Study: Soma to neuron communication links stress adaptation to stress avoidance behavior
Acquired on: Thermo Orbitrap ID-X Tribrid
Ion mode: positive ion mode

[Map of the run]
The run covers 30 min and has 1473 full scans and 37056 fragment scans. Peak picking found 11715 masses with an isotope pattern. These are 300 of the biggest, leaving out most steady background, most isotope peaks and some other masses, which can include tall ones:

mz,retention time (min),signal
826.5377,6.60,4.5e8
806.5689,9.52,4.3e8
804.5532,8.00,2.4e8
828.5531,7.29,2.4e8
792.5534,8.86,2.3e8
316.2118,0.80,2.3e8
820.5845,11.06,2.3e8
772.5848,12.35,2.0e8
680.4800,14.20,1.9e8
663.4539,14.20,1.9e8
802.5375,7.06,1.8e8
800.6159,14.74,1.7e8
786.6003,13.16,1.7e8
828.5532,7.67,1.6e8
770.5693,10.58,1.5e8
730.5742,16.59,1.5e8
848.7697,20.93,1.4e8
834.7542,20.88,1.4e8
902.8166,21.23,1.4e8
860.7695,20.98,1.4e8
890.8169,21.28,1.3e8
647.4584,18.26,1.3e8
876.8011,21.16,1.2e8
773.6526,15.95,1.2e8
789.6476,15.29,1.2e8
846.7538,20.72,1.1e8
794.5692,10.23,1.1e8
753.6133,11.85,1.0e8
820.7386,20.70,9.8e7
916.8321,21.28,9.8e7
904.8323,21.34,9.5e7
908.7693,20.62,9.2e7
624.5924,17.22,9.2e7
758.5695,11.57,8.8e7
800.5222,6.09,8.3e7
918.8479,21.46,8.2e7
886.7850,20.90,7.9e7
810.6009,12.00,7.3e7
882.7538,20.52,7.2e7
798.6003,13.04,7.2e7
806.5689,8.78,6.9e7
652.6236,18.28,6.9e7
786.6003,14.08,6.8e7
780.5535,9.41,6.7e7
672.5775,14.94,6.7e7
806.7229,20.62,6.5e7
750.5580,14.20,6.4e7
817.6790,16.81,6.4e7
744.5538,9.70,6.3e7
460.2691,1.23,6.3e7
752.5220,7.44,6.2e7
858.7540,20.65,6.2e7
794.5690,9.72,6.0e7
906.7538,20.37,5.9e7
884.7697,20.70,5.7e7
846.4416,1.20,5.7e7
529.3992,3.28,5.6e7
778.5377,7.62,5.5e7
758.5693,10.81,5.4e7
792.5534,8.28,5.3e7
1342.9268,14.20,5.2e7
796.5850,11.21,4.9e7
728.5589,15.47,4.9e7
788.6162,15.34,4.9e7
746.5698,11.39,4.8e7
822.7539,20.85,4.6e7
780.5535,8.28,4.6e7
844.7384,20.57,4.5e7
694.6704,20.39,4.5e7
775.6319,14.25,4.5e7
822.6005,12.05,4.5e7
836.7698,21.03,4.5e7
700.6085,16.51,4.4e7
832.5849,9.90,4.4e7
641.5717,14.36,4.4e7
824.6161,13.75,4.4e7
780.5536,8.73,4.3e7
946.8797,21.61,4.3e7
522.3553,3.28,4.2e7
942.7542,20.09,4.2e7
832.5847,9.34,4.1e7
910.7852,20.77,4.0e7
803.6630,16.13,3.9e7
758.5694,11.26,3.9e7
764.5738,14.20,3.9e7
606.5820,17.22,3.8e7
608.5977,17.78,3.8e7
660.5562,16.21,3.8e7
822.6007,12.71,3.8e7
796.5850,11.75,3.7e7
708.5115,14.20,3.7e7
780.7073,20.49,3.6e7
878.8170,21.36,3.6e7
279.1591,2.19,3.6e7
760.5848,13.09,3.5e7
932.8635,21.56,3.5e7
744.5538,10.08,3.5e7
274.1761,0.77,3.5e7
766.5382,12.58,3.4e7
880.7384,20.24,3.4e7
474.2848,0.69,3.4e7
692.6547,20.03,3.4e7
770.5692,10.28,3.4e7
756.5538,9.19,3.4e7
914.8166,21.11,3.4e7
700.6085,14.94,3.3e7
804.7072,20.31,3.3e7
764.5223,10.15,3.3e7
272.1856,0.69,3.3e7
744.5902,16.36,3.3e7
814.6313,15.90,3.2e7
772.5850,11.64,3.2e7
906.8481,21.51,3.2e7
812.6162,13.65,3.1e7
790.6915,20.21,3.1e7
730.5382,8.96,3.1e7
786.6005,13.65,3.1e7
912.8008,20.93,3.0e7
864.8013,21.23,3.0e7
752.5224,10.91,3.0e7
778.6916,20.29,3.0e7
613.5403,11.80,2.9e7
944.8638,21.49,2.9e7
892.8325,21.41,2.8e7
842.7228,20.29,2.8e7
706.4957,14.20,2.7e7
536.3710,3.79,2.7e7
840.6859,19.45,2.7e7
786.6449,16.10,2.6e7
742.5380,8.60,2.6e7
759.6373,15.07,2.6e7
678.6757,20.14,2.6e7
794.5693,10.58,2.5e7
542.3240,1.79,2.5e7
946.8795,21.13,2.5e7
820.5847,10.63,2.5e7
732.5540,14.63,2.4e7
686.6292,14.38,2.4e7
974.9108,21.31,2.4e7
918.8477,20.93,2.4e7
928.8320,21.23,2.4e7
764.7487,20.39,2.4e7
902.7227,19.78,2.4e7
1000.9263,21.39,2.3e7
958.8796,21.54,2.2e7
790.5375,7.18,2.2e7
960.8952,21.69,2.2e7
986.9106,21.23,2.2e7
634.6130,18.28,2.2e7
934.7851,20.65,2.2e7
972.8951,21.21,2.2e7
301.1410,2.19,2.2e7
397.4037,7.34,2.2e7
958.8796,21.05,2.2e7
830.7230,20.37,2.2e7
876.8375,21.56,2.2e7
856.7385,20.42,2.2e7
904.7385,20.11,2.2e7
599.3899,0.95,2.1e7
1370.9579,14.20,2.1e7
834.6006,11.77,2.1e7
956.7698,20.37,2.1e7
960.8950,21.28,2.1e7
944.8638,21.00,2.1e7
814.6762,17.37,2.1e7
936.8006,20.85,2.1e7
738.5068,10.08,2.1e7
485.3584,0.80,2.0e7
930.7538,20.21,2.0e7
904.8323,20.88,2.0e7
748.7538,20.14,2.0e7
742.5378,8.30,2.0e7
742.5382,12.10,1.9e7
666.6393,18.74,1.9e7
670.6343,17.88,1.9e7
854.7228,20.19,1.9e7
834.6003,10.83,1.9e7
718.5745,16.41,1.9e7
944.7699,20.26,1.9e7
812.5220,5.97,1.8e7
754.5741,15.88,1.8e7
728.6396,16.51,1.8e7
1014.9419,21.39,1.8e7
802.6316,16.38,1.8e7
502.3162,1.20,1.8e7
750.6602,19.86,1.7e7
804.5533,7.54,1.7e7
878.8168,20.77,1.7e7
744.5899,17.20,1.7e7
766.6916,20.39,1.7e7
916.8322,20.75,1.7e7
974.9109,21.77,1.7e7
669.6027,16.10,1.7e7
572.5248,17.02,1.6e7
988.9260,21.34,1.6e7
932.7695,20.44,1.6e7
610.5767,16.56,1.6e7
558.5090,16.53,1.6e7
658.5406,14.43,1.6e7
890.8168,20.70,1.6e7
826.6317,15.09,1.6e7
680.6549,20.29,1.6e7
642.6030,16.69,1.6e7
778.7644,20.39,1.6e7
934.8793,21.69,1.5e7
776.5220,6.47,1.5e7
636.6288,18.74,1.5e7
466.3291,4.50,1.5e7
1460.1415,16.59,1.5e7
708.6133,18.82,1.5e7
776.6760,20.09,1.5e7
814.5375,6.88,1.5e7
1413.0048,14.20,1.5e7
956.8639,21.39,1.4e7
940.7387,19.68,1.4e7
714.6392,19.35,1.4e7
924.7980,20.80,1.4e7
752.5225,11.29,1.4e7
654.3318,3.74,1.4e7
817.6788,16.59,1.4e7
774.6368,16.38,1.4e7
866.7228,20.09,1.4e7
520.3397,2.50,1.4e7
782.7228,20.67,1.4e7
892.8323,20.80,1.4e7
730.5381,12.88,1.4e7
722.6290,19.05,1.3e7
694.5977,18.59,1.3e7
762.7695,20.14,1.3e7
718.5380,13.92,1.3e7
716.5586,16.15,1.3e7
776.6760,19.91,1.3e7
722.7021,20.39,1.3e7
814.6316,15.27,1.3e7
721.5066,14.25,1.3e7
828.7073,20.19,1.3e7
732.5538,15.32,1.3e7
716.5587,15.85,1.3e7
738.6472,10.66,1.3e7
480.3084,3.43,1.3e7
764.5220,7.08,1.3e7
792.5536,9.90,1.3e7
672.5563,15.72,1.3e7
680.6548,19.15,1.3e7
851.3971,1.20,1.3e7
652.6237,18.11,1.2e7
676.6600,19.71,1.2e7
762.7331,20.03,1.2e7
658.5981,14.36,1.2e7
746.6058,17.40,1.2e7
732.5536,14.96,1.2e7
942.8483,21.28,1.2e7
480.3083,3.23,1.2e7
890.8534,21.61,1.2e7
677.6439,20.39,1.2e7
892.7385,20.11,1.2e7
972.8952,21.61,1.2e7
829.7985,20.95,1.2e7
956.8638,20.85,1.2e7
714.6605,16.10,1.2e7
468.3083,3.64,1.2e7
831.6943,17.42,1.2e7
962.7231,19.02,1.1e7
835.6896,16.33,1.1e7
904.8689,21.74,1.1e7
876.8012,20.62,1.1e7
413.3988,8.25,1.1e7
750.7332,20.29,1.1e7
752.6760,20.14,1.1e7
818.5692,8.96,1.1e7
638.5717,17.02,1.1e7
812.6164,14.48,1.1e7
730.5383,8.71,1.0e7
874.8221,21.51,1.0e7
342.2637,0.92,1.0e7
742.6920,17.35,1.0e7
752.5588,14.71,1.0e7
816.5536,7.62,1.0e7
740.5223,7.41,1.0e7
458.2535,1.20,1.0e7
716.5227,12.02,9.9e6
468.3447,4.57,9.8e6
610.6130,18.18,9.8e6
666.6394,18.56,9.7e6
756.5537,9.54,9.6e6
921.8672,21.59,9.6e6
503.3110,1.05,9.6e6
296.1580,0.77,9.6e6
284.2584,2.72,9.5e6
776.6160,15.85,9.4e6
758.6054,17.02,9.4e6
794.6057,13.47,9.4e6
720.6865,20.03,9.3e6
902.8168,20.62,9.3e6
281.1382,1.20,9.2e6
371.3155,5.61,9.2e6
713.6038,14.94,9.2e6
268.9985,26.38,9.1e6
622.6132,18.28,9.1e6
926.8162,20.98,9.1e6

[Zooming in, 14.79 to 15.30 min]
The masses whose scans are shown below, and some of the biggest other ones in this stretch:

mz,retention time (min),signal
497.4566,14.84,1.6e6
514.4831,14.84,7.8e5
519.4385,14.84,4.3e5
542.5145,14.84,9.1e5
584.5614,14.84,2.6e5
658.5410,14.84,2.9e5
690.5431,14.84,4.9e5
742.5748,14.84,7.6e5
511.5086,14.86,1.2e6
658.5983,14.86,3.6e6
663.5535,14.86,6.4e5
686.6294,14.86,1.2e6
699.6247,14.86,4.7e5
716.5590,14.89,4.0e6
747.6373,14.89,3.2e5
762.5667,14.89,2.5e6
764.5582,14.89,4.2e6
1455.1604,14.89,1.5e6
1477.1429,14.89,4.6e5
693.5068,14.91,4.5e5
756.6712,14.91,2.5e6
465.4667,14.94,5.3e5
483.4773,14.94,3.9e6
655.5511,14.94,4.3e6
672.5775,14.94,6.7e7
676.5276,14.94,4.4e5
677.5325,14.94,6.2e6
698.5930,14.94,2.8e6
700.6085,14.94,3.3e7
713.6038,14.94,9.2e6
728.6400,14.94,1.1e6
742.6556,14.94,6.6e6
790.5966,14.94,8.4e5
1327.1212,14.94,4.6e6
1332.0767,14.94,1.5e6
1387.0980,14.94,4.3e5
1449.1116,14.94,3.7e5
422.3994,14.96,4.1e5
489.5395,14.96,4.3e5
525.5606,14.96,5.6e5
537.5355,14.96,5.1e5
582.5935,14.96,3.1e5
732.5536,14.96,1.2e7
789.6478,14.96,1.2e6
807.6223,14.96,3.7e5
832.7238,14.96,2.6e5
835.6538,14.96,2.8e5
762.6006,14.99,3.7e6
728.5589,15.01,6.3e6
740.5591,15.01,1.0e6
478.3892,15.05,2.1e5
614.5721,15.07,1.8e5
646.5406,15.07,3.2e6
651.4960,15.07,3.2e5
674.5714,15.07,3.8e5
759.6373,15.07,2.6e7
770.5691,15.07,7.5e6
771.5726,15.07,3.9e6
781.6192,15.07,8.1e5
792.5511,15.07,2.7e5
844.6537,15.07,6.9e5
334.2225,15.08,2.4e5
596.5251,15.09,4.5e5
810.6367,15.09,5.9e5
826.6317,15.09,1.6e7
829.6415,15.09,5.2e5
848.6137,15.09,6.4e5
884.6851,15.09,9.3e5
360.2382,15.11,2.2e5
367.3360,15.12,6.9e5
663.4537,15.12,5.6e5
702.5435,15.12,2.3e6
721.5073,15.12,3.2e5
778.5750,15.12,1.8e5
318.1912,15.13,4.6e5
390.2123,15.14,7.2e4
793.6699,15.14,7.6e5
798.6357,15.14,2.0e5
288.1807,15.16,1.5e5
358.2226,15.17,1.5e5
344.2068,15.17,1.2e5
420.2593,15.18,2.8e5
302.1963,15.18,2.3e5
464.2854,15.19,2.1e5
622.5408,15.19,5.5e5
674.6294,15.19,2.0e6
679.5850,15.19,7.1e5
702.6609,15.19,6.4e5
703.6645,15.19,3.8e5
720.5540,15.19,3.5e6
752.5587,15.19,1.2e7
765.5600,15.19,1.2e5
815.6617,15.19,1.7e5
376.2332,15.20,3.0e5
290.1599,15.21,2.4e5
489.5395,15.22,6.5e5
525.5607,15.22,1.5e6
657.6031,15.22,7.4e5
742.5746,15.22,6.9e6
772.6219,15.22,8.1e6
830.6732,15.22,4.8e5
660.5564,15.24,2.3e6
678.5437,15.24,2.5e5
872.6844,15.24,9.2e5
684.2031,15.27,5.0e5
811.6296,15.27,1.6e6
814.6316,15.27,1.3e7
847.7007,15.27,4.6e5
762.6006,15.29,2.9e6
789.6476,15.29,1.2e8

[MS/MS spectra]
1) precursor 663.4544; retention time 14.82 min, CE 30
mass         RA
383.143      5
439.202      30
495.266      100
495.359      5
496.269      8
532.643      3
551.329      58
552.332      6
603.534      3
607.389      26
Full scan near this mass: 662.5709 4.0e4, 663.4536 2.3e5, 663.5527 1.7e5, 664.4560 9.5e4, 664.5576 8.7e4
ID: Putatively Tris(2,4-di-tert-butylphenyl)phosphate (C42H63O4P, [M+H]+): CC(C)(C)c1ccc(OP(=O)(Oc2ccc(C(C)(C)C)cc2C(C)(C)C)Oc2ccc(C(C)(C)C)cc2C(C)(C)C)c(C(C)(C)C)c1.
Peaks:
  439.202 C26H32O4P+
  495.266 C30H40O4P+
  551.329 C34H48O4P+
  607.389 C38H56O4P+

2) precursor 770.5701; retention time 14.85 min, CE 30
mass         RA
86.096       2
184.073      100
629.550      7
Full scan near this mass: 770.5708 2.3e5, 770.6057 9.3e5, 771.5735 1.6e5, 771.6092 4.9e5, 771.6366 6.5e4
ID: Ion formula C43H81NO8P+; adduct and structure open. Class: Glycerophospholipids.
Peaks:
  184.073 C5H15NO4P+
  629.550 C41H73O4+

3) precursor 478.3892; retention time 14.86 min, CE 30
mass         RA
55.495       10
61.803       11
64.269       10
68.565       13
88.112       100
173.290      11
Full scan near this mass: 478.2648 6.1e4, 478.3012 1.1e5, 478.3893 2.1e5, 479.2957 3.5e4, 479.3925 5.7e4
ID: Ion formula C29H52NO4+; adduct and structure open. This scan alone may not settle the call.
Peaks:
  88.112 C5H14N+

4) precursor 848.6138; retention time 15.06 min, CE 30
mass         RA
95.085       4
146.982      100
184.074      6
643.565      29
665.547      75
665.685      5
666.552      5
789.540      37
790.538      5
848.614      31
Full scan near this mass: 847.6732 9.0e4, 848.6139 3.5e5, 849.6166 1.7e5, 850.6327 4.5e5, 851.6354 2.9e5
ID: Best ion formula, uncertain: C47H88NNaO8P+.
Peaks:
  146.982 C2H5NaO4P+
  643.565 C42H75O4+
  789.540 C44H79NaO8P+
  848.614 C47H88NNaO8P+ (precursor)

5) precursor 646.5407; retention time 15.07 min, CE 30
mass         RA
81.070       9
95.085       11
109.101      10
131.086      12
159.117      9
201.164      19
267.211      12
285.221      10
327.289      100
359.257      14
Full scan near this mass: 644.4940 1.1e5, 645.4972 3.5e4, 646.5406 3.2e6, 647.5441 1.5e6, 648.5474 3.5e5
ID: diacylglycerol; DG 17:0_20:5; C40H68O5; [M+NH4]+.
Peaks:
  81.070 C6H9+
  95.085 C7H11+
  109.101 C8H13+
  131.086 C10H11+
  159.117 C12H15+
  201.164 C15H21+
  267.211 C20H27+
  285.221 C20H29O+
  327.289 C20H39O3+
  359.257 C23H35O3+

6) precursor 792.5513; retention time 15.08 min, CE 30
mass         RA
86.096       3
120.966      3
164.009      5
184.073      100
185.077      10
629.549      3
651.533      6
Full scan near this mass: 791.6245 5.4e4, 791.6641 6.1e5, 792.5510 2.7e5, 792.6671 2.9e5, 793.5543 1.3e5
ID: Ion formula C43H80NNaO8P+; adduct and structure open. Another ion of the same compound would help confirm this.
Peaks:
  164.009 C2H8NNaO4P+

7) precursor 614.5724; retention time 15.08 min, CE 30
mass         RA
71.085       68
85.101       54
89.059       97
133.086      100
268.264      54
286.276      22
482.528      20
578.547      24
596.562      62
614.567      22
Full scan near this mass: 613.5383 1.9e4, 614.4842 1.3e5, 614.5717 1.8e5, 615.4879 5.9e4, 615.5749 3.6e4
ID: Likely formula C37H75NO5 ([M+H]+, ion C37H76NO5+).
Peaks:
  71.085 C5H11+
  85.101 C6H13+
  482.528 C32H68NO+
  596.562 C37H74NO4+
  614.567 C37H76NO5+ (precursor)

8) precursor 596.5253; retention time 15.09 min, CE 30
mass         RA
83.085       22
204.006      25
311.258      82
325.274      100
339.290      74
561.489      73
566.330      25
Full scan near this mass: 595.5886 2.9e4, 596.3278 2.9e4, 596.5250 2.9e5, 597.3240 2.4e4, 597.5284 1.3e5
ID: diacylglycerol; DG 33:2; C36H66O5; [M+NH4]+.
Peaks:
  83.085 C6H11+
  311.258 C19H35O3+

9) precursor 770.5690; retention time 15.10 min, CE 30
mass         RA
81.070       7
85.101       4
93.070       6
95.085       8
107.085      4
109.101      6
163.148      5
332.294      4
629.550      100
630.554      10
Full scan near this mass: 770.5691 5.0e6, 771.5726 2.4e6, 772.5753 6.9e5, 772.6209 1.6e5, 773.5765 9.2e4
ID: Fragments are those of a phosphatidylethanolamine. Mass fits PE 38:3, C43H80NO8P, as [M+H]+.
Peaks:
  81.070 C6H9+
  93.070 C7H9+
  95.085 C7H11+
  107.085 C8H11+
  109.101 C8H13+
  163.148 C12H19+
  629.550 C41H73O4+

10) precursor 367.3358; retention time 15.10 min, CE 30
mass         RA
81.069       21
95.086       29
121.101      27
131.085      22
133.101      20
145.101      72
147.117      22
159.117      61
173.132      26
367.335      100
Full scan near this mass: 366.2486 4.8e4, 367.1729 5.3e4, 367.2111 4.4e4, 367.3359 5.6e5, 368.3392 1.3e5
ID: Ion formula C27H43+; adduct and structure open.
Peaks:
  81.069 C6H9+
  95.086 C7H11+
  121.101 C9H13+
  131.085 C10H11+
  133.101 C10H13+
  145.101 C11H13+
  147.117 C11H15+
  159.117 C12H15+
  173.132 C13H17+
  367.335 C27H43+ (precursor)

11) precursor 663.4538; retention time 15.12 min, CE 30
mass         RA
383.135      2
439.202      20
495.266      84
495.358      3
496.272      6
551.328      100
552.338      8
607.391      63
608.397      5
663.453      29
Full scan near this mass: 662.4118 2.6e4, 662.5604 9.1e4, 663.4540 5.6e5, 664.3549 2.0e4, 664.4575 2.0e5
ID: Putatively Tris(2,4-di-tert-butylphenyl)phosphate (C42H63O4P, [M+H]+): c1cc(C(C)(C)C)cc(C(C)(C)C)c1OP(=O)(Oc1ccc(C(C)(C)C)cc1C(C)(C)C)Oc1ccc(C(C)(C)C)cc1C(C)(C)C.
Peaks:
  439.202 C26H32O4P+
  495.266 C30H40O4P+
  551.328 C34H48O4P+
  607.391 C38H56O4P+
  663.453 C42H64O4P+ (precursor)

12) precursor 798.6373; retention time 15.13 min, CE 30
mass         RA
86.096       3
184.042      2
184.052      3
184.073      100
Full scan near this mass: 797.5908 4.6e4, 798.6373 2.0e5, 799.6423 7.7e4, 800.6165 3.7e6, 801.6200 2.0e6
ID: ether phosphatidylcholine; PC O-38:3; C46H88NO7P; [M+H]+.
Peaks:
  184.073 C5H15NO4P+

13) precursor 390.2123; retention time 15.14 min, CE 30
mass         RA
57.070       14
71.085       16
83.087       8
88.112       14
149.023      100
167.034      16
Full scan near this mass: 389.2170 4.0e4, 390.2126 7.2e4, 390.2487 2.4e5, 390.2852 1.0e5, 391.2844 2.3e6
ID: Fragments with one fitting formula: 88.112 C5H14N+, 71.085 C5H11+, 57.070 C4H9+. The spectrum may be mixed.

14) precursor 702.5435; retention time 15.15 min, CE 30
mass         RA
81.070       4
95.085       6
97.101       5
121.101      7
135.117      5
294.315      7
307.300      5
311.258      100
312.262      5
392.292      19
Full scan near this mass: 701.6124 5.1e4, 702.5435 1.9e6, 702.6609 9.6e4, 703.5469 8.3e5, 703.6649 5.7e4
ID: Ion formula C39H77NO7P+; adduct and structure open.
Peaks:
  81.070 C6H9+
  95.085 C7H11+
  97.101 C7H13+
  121.101 C9H13+
  135.117 C10H15+
  294.315 C20H40N+
  311.258 C19H35O3+
  392.292 C20H43NO4P+

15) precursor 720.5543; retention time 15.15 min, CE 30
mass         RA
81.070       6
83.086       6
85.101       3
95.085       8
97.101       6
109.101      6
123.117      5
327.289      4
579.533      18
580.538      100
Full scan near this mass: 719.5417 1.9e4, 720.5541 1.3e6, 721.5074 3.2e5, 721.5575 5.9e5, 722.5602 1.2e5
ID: Ion formula C39H79NO8P+; adduct and structure open.

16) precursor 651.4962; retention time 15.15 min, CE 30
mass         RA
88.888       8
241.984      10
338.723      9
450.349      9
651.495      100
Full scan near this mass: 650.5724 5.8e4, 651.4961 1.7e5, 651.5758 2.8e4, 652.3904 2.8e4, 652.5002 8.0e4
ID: Elutes with scan 5, and together they fit one molecule, C40H68O5, as [M+NH4]+ there and [M+Na]+ here. The ion is then C40H68NaO5+.

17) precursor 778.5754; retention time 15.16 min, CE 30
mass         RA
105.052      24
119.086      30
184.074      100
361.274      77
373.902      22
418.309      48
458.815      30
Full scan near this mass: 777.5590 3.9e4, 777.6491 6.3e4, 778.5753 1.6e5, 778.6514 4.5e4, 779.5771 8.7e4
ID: Ion formula C45H81NO7P+; adduct and structure open.
Peaks:
  119.086 C9H11+
  184.074 C5H15NO4P+

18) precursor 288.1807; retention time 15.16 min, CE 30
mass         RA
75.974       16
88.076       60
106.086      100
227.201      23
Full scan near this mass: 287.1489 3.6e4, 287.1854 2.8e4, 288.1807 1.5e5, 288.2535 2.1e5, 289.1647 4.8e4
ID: Best ion formula, uncertain: C14H26NO5+. This scan alone may not settle the call. The spectrum may be mixed.
Peaks:
  88.076 C4H10NO+
  106.086 C4H12NO2+

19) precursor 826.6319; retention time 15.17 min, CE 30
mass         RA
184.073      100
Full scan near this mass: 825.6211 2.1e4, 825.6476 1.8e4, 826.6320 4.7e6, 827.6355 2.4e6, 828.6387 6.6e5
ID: Likely formula C47H88NO8P ([M+H]+, ion C47H89NO8P+).
Peaks:
  184.073 C5H15NO4P+

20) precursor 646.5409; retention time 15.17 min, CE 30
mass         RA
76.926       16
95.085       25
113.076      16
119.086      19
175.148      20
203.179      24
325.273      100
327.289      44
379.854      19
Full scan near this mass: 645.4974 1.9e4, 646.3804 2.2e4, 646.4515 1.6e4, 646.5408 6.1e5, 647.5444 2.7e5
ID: Best ion formula, uncertain: C40H72NO5+.
Peaks:
  95.085 C7H11+
  119.086 C9H11+
  175.148 C13H19+
  203.179 C15H23+
  325.273 C20H37O3+
  327.289 C20H39O3+

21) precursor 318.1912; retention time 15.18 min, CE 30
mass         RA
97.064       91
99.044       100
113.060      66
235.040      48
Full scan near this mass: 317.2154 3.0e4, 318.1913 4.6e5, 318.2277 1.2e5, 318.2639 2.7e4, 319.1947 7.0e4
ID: Best ion formula, uncertain: C15H28NO6+.
Peaks:
  97.064 C6H9O+
  99.044 C5H7O2+
  113.060 C6H9O2+

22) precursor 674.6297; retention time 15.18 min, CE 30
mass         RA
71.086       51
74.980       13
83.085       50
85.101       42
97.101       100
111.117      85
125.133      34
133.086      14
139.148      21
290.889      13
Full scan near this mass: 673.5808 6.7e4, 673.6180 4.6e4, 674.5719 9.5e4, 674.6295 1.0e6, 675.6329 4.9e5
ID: Ion formula C40H84NO6+; adduct and structure open. Another ion of the same compound would help confirm this.
Peaks:
  71.086 C5H11+
  83.085 C6H11+
  85.101 C6H13+
  97.101 C7H13+
  111.117 C8H15+
  125.133 C9H17+
  139.148 C10H19+

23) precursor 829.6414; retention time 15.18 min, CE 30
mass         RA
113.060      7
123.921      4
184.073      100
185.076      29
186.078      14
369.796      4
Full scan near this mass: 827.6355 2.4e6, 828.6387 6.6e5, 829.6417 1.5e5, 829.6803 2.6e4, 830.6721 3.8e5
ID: Best ion formula, uncertain: C46H90N2O8P+. Another ion of the same compound would help confirm this.
Peaks:
  113.060 C6H9O2+
  184.073 C5H15NO4P+

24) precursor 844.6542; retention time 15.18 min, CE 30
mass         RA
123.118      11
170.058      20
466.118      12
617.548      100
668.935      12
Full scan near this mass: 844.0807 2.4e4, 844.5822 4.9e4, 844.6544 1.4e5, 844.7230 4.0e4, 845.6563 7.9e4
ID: Best ion formula, uncertain: C46H91N3O8P+. Another ion of the same compound would help confirm this. The spectrum may be mixed.
Peaks:
  123.118 C9H15+
  170.058 C4H13NO4P+
  617.548 C40H73O4+

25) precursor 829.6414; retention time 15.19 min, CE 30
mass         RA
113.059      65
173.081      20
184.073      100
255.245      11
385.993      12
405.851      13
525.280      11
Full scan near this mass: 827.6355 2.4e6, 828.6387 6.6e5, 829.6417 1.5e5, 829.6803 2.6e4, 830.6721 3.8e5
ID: Fragments with one fitting formula: 173.081 C8H13O4+, 113.059 C6H9O2+.

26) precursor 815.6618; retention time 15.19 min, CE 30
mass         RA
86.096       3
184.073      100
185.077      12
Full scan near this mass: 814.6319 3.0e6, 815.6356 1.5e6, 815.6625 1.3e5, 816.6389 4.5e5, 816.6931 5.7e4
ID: Elutes with scan 12, and together they fit one molecule, C46H88NO7P, as [M+H]+ there and [M+NH4]+ here. A weak lead: PC O-38:3, C46H88NO7P, [M+NH4]+. The spectrum may be mixed.
Peaks:
  184.073 C5H15NO4P+

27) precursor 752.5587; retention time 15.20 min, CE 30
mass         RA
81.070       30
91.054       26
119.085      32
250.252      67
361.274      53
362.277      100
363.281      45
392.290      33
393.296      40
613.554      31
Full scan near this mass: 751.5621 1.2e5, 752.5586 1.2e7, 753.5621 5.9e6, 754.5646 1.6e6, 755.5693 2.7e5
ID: Ion formula C43H79NO7P+; adduct and structure open.
Peaks:
  81.070 C6H9+
  91.054 C7H7+
  119.085 C9H11+
  250.252 C17H32N+
  361.274 C23H37O3+
  392.290 C24H40O4+•
  613.554 C41H73O3+

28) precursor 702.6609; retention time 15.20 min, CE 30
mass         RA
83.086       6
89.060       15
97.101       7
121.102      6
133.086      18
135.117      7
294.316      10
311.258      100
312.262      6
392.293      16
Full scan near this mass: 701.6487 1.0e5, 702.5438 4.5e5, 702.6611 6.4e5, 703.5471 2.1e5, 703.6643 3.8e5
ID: Fragments with one fitting formula: 135.117 C10H15+, 97.101 C7H13+, 89.060 C4H9O2+.

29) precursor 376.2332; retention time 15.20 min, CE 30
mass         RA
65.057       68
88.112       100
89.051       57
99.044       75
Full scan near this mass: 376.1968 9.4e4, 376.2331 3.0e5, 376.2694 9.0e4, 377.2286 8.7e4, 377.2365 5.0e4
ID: Best ion formula, uncertain: C18H34NO7+. Another ion of the same compound would help confirm this.
Peaks:
  88.112 C5H14N+
  99.044 C5H7O2+

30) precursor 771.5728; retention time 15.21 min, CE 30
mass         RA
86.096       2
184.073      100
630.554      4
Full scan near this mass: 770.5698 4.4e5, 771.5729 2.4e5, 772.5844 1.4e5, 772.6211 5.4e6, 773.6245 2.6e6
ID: Ion formula C43H81NO8P+; adduct and structure open. The selected precursor is its M+1 isotope peak.

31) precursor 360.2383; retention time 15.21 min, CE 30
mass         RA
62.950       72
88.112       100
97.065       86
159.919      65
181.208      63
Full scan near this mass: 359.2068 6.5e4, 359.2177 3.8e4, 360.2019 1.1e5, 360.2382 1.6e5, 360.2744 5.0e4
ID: Best ion formula, uncertain: C18H34NO6+. Another ion of the same compound would help confirm this. Some main peaks are unassigned, so the spectrum may be mixed. The spectrum may be mixed.

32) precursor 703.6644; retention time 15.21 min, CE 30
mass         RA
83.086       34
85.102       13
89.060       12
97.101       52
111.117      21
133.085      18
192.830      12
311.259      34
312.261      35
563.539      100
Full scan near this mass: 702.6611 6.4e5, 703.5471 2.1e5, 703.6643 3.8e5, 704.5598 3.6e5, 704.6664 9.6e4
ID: Fragments with one fitting formula: 133.085 C6H13O3+, 111.117 C8H15+, 97.101 C7H13+, 89.060 C4H9O2+.

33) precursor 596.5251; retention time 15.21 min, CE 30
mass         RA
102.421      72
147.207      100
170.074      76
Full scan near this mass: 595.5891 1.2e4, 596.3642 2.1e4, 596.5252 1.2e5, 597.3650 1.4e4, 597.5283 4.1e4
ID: Best ion formula, uncertain: C36H70NO5+. This scan alone may not settle the call. Some main peaks are unassigned, so the spectrum may be mixed.

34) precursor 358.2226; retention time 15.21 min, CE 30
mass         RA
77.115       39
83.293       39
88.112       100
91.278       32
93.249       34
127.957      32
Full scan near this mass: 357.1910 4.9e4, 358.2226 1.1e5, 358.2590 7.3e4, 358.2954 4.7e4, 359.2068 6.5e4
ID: Best ion formula, uncertain: C18H32NO6+. This scan alone may not settle the call. Some main peaks are unassigned, so the spectrum may be mixed. The spectrum may be mixed.

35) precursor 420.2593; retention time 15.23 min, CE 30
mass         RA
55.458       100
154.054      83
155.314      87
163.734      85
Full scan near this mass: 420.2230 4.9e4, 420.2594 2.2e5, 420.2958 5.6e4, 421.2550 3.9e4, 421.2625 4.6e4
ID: Best ion formula, uncertain: C20H38NO8+. This scan alone may not settle the call. Some main peaks are unassigned, so the spectrum may be mixed.

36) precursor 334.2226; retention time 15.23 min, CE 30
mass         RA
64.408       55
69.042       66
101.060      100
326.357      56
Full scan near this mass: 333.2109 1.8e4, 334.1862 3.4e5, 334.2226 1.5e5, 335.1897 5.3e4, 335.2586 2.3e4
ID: Best ion formula, uncertain: C16H32NO6+. This scan alone may not settle the call. The spectrum may be mixed.

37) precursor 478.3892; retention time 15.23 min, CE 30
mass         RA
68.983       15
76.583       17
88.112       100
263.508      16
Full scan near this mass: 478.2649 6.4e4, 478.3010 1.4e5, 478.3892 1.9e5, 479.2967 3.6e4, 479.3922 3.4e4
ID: Ion formula C29H52NO4+; adduct and structure open. This scan alone may not settle the call. The spectrum may be mixed.
Peaks:
  88.112 C5H14N+

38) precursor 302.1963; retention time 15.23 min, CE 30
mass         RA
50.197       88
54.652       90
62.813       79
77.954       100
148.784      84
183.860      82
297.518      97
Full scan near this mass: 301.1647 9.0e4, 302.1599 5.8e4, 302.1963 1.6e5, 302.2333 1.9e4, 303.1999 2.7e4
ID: Best ion formula, uncertain: C15H28NO5+. This scan alone may not settle the call. Some main peaks are unassigned, so the spectrum may be mixed.

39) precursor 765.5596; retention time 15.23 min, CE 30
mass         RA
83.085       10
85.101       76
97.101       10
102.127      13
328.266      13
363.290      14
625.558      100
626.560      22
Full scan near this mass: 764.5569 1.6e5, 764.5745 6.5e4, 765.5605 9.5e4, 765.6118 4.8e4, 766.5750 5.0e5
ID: Fragments with one fitting formula: 97.101 C7H13+, 85.101 C6H13+, 83.085 C6H11+.

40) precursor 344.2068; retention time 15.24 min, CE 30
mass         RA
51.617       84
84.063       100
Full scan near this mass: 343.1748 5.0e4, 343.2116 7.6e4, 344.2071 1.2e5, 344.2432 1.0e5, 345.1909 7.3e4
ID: Best ion formula, uncertain: C17H30NO6+. Another ion of the same compound would help confirm this. Some main peaks are unassigned, so the spectrum may be mixed. The spectrum may be mixed.

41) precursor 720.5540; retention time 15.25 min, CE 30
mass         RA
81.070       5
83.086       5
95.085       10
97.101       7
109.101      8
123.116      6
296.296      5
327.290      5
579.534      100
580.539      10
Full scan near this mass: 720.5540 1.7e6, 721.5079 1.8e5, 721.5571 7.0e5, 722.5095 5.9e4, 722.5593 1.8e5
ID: phosphatidylethanolamine; PE 34:0; C39H78NO8P; [M+H]+.
Peaks:
  81.070 C6H9+
  83.086 C6H11+
  95.085 C7H11+
  97.101 C7H13+
  109.101 C8H13+
  123.116 C9H15+
  327.290 C20H39O3+
  579.534 C37H71O4+

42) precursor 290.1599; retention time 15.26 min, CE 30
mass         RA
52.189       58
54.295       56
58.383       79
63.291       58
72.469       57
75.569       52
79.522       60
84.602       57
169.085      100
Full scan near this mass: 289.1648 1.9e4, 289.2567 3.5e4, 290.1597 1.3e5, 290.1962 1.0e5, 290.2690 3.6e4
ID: Ion formula C13H24NO6+; adduct and structure open. This scan alone may not settle the call. Some main peaks are unassigned, so the spectrum may be mixed. The spectrum may be mixed.

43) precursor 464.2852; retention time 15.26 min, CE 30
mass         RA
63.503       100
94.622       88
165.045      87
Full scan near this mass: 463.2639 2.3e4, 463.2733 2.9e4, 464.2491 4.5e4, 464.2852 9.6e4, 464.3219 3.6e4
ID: Best ion formula, uncertain: C22H42NO9+. Another ion of the same compound would help confirm this. Some main peaks are unassigned, so the spectrum may be mixed. The spectrum may be mixed.

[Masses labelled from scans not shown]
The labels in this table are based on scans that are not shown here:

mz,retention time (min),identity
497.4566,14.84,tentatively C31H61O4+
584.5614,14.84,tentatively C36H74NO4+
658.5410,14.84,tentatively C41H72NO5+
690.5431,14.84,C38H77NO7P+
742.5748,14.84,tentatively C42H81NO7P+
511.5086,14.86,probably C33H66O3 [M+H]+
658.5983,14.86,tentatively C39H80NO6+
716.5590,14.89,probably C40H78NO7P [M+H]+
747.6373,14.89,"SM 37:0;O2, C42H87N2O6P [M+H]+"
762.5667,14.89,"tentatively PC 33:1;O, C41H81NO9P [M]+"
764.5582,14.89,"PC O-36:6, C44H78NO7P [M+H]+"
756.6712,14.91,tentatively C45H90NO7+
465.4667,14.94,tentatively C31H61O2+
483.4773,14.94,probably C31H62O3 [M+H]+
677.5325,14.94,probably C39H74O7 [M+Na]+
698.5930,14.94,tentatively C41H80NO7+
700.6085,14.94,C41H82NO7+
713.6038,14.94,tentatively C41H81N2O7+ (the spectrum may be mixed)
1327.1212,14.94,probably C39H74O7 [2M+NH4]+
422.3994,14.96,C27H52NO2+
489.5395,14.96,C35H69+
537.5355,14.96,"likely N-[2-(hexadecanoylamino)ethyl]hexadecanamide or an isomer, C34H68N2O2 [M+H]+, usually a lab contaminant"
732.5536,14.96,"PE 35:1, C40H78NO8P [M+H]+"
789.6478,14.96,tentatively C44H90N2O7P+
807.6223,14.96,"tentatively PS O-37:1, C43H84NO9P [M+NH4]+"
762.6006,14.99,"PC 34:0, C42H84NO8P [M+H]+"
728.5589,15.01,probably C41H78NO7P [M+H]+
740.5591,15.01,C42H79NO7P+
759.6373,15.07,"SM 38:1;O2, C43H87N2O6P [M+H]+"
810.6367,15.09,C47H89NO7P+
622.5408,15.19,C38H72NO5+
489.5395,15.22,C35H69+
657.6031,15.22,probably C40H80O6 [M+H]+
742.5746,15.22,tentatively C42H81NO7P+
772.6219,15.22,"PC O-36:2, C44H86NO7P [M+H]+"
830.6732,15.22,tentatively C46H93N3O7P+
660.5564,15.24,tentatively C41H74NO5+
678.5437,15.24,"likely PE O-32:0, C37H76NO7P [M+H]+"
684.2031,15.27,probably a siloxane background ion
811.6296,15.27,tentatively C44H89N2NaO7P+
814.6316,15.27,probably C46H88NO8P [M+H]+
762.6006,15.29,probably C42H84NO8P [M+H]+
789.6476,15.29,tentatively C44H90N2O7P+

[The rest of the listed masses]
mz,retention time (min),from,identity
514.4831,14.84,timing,probably [M+NH4]+ of the molecule that gives 497.4566 (tentatively C31H60O4)
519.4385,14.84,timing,probably [M+Na]+ of the molecule that gives 497.4566 (tentatively C31H60O4)
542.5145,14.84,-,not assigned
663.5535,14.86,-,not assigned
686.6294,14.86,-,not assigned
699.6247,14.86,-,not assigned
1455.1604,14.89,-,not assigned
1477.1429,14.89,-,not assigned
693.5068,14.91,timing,probably [M+K]+ of the molecule that gives 677.5325 (C39H74O7)
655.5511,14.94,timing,probably [M+H]+ of the molecule that gives 677.5325 (C39H74O7)
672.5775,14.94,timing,probably [M+NH4]+ of the molecule that gives 677.5325 (C39H74O7)
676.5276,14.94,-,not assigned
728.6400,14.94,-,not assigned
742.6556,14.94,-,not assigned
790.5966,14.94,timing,probably [M+H]+ of the molecule that gives 807.6223 (tentatively PS O-37:1)
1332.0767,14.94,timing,probably [2M+Na]+ of the molecule that gives 677.5325 (C39H74O7)
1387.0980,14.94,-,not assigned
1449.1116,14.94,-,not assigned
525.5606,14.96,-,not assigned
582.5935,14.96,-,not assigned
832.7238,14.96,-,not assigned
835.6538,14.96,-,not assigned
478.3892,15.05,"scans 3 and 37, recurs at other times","probably C29H52NO4+ (perhaps background, or a peak's tail)"
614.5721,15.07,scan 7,probably C37H75NO5 [M+H]+
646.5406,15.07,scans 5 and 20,"DG 17:0_20:5, C40H68O5 [M+NH4]+"
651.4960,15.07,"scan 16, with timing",probably [M+Na]+ of the molecule that gives 646.5406 (DG 17:0_20:5)
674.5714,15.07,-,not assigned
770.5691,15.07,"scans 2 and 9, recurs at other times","PE 38:3, C43H80NO8P [M+H]+ (perhaps background, or a peak's tail)"
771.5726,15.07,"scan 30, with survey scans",probably an isotope peak of 770.5691
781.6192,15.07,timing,probably [M+Na]+ of the molecule that gives 759.6373 (SM 38:1;O2)
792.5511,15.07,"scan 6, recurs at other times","probably C43H80NNaO8P+ (perhaps background, or a peak's tail)"
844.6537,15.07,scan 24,tentatively C46H91N3O8P+ (the spectrum may be mixed)
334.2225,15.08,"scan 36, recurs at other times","tentatively C16H32NO6+ (the spectrum may be mixed) (perhaps background, or a peak's tail)"
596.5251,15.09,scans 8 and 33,"DG 33:2, C36H66O5 [M+NH4]+"
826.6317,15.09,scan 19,probably C47H88NO8P [M+H]+
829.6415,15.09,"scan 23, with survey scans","probably an isotope peak of 826.6317, and not the ion that its scan alone suggests"
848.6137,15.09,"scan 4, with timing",probably [M+Na]+ of the molecule that gives 826.6317 (C47H88NO8P)
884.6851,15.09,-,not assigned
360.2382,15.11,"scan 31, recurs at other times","tentatively C18H34NO6+ (the spectrum may be mixed) (perhaps background, or a peak's tail)"
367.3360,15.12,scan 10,C27H43+
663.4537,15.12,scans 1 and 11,"putatively Tris(2,4-di-tert-butylphenyl)phosphate, C42H63O4P [M+H]+, usually a lab contaminant"
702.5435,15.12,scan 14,C39H77NO7P+
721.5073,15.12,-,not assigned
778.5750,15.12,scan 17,C45H81NO7P+
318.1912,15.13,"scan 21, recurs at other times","tentatively C15H28NO6+ (perhaps background, or a peak's tail)"
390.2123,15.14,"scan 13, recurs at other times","not assigned (perhaps background, or a peak's tail)"
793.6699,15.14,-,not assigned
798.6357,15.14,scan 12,"PC O-38:3, C46H88NO7P [M+H]+"
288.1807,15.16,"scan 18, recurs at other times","tentatively C14H26NO5+ (the spectrum may be mixed) (perhaps background, or a peak's tail)"
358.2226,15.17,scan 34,tentatively C18H32NO6+ (the spectrum may be mixed)
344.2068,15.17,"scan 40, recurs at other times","tentatively C17H30NO6+ (the spectrum may be mixed) (perhaps background, or a peak's tail)"
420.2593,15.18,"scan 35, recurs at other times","tentatively C20H38NO8+ (the spectrum may be mixed) (perhaps background, or a peak's tail)"
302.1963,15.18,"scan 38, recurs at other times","tentatively C15H28NO5+ (the spectrum may be mixed) (perhaps background, or a peak's tail)"
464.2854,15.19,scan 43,tentatively C22H42NO9+ (the spectrum may be mixed)
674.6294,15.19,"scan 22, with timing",probably [M+NH4]+ of the molecule that gives 657.6031 (C40H80O6)
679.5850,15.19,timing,probably [M+Na]+ of the molecule that gives 657.6031 (C40H80O6)
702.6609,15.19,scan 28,not assigned
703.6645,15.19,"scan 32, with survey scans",probably an isotope peak of 702.6609
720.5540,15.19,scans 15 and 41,"PE 34:0, C39H78NO8P [M+H]+"
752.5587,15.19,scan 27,C43H79NO7P+
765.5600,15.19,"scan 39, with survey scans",probably an isotope peak of 764.5566
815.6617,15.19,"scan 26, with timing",probably [M+NH4]+ of the molecule that gives 798.6357 (PC O-38:3)
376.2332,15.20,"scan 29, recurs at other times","tentatively C18H34NO7+ (perhaps background, or a peak's tail)"
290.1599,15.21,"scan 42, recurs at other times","probably C13H24NO6+ (the spectrum may be mixed) (perhaps background, or a peak's tail)"
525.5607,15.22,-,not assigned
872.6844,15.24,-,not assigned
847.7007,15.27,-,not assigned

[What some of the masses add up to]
- At 14.84 min, 3 masses probably come from one molecule, C31H60O4: 497.4566 [M+H]+, 519.4385 [M+Na]+ and 514.4831 [M+NH4]+.
- At 14.94 min, 5 masses probably come from one molecule, C39H74O7: 677.5325 [M+Na]+, 655.5511 [M+H]+, 672.5775 [M+NH4]+, 693.5068 [M+K]+ and 1332.0767 [2M+Na]+.
- At 14.96 min, 2 masses probably come from one molecule, tentatively PS O-37:1 (C43H84NO9P): 807.6223 [M+NH4]+ and 790.5966 [M+H]+.
- At 15.07 min, 2 masses probably come from one molecule, DG 17:0_20:5 (C40H68O5): 646.5406 [M+NH4]+ and 651.4960 [M+Na]+.
- At 15.07 min, 2 masses probably come from one molecule, SM 38:1;O2 (C43H87N2O6P): 759.6373 [M+H]+ and 781.6192 [M+Na]+.
- At 15.09 min, 2 masses probably come from one molecule, C47H88NO8P: 826.6317 [M+H]+ and 848.6137 [M+Na]+.
- At 15.14 min, 2 masses probably come from one molecule, PC O-38:3 (C46H88NO7P): 798.6357 [M+H]+ and 815.6617 [M+NH4]+.
- At 15.22 min, 3 masses probably come from one molecule, C40H80O6: 657.6031 [M+H]+, 679.5850 [M+Na]+ and 674.6294 [M+NH4]+.